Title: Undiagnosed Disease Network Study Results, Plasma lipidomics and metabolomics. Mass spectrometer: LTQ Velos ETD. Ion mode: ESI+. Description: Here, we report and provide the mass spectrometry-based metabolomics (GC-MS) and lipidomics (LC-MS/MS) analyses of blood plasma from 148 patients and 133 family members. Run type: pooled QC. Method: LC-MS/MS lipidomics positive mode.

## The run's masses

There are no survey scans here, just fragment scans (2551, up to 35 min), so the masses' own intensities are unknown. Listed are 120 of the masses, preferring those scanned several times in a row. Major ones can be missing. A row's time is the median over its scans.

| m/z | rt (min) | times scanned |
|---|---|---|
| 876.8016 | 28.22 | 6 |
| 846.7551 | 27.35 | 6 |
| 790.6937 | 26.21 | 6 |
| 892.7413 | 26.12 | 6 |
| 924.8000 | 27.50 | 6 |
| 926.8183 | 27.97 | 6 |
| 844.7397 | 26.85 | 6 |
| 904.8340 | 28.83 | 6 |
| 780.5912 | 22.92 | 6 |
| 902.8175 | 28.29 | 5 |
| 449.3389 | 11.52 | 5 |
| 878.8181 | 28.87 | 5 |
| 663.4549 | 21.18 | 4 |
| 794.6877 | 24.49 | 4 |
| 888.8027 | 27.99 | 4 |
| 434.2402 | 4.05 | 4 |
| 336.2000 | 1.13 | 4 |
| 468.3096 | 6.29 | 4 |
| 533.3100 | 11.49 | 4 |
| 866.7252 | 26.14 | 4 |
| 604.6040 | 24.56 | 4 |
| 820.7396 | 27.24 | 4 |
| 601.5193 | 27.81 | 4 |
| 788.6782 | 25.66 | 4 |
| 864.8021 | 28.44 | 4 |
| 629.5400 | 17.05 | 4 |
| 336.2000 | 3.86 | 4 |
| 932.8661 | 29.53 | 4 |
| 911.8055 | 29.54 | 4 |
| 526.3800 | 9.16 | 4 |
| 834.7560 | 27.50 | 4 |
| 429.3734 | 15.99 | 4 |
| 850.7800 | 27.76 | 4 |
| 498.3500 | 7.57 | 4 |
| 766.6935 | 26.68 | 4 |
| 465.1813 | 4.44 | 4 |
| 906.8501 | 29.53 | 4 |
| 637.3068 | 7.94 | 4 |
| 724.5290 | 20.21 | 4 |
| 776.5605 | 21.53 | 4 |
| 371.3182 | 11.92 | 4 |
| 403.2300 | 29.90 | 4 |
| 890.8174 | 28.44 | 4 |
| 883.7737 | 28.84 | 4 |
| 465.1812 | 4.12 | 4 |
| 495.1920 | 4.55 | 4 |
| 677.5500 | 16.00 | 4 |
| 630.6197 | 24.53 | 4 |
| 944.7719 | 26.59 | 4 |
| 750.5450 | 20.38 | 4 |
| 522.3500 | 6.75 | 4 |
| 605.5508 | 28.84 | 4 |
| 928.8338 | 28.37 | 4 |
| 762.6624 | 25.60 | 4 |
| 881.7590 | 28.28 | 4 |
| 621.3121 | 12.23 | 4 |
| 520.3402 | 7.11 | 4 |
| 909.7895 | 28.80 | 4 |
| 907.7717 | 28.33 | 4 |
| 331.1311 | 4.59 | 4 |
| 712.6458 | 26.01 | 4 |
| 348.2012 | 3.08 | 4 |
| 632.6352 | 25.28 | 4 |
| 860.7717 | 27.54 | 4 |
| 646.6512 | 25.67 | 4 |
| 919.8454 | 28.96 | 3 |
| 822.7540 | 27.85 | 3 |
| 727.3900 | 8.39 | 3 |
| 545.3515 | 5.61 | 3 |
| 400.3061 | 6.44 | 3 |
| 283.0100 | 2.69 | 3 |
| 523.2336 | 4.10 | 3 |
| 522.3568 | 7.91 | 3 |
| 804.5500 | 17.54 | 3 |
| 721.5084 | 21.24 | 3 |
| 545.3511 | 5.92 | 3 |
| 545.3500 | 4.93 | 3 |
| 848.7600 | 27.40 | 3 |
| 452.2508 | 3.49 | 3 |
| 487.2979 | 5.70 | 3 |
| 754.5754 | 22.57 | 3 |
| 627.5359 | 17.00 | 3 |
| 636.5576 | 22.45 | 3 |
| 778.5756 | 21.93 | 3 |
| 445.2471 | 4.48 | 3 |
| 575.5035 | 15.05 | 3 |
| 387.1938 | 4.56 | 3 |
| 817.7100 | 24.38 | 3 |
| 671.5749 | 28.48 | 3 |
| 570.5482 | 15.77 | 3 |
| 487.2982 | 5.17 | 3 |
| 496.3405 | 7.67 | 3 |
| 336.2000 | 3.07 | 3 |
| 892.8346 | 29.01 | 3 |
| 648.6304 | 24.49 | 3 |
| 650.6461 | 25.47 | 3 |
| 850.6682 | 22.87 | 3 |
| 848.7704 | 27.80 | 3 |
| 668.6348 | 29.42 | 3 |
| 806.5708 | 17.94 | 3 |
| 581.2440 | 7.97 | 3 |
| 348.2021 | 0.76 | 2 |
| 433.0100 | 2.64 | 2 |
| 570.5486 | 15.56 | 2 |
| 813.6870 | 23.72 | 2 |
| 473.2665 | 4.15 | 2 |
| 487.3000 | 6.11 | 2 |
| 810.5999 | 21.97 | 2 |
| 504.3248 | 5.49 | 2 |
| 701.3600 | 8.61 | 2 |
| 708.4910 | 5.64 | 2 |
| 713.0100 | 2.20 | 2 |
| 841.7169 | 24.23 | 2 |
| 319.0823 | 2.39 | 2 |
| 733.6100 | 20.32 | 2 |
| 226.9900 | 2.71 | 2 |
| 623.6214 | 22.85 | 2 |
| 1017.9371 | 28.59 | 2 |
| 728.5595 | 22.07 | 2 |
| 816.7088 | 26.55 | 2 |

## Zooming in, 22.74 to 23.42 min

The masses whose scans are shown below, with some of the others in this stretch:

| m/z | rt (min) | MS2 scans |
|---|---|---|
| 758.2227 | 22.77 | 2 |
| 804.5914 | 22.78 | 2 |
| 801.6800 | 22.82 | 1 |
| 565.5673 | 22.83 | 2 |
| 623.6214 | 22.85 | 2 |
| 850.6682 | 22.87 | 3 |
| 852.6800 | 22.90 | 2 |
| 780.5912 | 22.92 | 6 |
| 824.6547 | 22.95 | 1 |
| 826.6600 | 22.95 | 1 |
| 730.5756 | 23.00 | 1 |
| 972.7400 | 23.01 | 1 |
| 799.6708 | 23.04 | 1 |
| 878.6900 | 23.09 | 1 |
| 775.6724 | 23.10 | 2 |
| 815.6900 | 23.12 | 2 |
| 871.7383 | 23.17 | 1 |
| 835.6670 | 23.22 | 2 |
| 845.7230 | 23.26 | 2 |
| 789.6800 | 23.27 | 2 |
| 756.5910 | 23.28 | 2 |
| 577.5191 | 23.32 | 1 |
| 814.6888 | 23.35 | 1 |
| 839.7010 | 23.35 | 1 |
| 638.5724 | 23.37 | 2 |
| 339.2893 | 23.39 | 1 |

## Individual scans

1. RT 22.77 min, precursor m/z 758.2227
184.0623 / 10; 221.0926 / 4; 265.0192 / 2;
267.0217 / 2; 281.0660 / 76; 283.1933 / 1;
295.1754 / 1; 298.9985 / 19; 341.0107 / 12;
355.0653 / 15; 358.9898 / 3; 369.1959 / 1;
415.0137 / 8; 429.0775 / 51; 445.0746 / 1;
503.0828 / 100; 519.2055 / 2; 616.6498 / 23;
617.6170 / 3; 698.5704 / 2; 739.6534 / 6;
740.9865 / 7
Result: Likely siloxane background ion. This scan alone may not settle the call.

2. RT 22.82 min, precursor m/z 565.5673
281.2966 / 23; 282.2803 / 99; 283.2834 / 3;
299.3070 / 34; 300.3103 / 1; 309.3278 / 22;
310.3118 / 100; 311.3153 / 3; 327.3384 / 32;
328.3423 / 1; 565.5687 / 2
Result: Likely N-[2-(hexadecanoylamino)ethyl]octadecanamide, CCCCCCCCCCCCCCCCCC(=O)NCCNC(=O)CCCCCCCCCCCCCCC or a close isomer (C36H72N2O2, [M+H]+). Likely class: Fatty Acyls.
Peak formulas, by exact mass: m/z 281.2966 C18H37N2+; m/z 282.2803 C18H36NO+; m/z 299.3070 C18H39N2O+; m/z 309.3278 C20H41N2+; m/z 310.3118 C20H40NO+; m/z 327.3384 C20H43N2O+; m/z 565.5687 precursor

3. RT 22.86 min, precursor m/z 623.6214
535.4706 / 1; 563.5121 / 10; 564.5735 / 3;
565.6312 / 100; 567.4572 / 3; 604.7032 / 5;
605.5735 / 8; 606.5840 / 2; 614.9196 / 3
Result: Likely inorganic or metal-containing ion. This scan alone may not settle the call.

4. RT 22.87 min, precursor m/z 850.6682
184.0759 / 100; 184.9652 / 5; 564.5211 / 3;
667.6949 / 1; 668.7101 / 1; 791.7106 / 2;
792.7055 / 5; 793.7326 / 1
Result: Likely formula C50H92NO7P ([M+H]+, ion C50H93NO7P+). Likely class: Glycerophospholipids.
Peak formulas, by exact mass: m/z 184.0759 C12H10NO+

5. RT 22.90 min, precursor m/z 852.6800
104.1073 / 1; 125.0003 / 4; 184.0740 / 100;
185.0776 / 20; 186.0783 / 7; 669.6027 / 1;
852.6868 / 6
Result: A weak lead: PC O-42:5, C50H92NO7P, [M+H]+. The selected precursor is its M+2 isotope peak.

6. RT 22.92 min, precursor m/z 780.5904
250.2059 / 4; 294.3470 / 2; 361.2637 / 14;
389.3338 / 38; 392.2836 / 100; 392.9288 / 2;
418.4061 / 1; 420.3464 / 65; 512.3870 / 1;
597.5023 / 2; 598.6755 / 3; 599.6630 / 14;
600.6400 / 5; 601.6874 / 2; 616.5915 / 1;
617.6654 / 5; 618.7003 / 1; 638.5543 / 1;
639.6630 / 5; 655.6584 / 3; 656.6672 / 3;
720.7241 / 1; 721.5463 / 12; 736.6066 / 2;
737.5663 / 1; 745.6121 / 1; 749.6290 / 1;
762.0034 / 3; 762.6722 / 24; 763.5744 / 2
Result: Tentative composition C45H83NO7P+.
Peak formulas, by exact mass: m/z 361.2637 C22H35NO3+•

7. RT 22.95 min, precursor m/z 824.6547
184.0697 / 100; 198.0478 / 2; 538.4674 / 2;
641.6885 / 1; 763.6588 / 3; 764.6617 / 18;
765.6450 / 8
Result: Tentative composition C48H91NO7P+. This scan alone may not settle the call.

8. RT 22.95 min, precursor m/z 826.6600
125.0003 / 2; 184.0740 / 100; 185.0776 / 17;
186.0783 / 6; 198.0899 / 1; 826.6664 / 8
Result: Probably PC O-40:4, C48H90NO7P, as [M+H]+. The selected precursor is its M+2 isotope peak.

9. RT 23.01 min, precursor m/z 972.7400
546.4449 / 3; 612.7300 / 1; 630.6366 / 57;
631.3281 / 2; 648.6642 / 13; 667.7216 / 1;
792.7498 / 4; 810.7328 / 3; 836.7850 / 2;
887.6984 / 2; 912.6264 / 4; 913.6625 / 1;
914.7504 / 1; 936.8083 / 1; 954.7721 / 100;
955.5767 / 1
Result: Tentative composition C54H102NO13+. This scan alone may not settle the call. Much of the strong signal is not assigned to this ion.

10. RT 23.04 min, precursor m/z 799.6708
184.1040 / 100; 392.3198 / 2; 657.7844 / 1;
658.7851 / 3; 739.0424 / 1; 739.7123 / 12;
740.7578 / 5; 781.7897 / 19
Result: Tentative composition C46H92N2O6P+. This scan alone may not settle the call. Much of the strong signal is not assigned to this ion.

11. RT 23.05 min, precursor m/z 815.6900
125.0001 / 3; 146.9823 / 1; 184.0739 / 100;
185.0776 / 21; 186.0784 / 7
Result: Probably SM 42:2;O2, C47H93N2O6P, as [M+H]+. The selected precursor is its M+2 isotope peak.

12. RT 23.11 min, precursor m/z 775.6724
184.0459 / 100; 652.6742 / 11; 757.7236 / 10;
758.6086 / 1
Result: Tentative composition C44H92N2O6P+. This scan alone may not settle the call. Much of the strong signal is not assigned to this ion.

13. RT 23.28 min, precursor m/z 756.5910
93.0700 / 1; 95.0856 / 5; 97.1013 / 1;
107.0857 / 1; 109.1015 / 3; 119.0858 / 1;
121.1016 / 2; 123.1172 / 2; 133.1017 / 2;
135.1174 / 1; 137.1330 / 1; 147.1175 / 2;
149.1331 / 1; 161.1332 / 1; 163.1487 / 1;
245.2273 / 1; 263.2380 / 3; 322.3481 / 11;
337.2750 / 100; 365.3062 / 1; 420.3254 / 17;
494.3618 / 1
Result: Composition C43H83NO7P+; not identified further. Likely class: Glycerophospholipids.
Peak formulas, by exact mass: m/z 95.0856 C7H11+; m/z 322.3481 C22H44N+; m/z 337.2750 C21H37O3+; m/z 420.3254 C22H47NO4P+

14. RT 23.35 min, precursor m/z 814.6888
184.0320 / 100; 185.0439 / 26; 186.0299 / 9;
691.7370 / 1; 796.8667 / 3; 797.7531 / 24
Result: Tentative composition C47H94N2O6P+. The selected precursor is its M+1 isotope peak.

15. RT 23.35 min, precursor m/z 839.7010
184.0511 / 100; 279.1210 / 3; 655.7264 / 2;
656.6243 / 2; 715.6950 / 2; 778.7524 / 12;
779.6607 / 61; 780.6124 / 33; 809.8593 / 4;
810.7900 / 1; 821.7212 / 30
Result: Composition C49H96N2O6P+; not identified further. This scan alone may not settle the call.

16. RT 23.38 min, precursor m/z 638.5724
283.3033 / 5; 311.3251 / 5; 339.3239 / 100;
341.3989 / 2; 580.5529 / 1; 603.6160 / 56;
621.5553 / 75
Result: Tentative composition C39H76NO5+.

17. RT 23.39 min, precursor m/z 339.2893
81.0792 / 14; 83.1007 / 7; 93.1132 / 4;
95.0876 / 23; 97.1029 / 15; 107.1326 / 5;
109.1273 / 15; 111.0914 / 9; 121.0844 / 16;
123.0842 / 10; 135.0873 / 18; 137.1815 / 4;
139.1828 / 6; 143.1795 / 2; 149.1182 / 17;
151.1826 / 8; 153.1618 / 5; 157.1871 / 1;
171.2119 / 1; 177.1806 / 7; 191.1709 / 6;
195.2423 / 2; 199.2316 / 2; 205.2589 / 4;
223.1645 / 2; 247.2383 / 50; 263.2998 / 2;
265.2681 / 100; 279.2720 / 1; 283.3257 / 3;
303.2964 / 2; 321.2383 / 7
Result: Composition C21H39O3+; not identified further. This scan alone may not settle the call.

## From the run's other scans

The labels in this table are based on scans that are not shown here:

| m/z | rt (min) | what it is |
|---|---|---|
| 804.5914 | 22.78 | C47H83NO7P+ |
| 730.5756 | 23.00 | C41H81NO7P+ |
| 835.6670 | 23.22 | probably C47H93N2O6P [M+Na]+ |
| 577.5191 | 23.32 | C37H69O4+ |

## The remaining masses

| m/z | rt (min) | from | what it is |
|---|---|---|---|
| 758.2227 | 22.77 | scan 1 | probably a siloxane background ion |
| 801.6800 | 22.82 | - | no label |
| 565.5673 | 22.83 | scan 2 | likely N-[2-(hexadecanoylamino)ethyl]octadecanamide or an isomer, C36H72N2O2 [M+H]+, usually a lab contaminant |
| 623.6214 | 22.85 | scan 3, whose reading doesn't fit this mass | no label |
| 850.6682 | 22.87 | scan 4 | probably C50H92NO7P [M+H]+ |
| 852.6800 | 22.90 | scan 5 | perhaps an isotope peak of C50H93NO7P+ |
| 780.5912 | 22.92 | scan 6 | tentatively C45H83NO7P+ |
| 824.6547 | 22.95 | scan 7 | tentatively C48H91NO7P+ |
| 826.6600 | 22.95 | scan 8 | perhaps an isotope peak of C48H91NO7P+ |
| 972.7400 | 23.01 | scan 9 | tentatively C54H102NO13+ (the spectrum may be mixed) |
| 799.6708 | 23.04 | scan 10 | tentatively C46H92N2O6P+ (the spectrum may be mixed) |
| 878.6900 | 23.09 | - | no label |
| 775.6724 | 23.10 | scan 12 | tentatively C44H92N2O6P+ (the spectrum may be mixed) |
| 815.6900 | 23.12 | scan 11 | perhaps an isotope peak of C47H94N2O6P+ |
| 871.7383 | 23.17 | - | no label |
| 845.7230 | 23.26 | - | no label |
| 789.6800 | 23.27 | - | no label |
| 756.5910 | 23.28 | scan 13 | C43H83NO7P+ |
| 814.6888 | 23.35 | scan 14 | perhaps an isotope peak of C47H94N2O6P+ |
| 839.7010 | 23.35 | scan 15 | probably C49H96N2O6P+ |
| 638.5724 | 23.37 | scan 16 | tentatively C39H76NO5+ |
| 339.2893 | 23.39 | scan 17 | probably C21H39O3+ |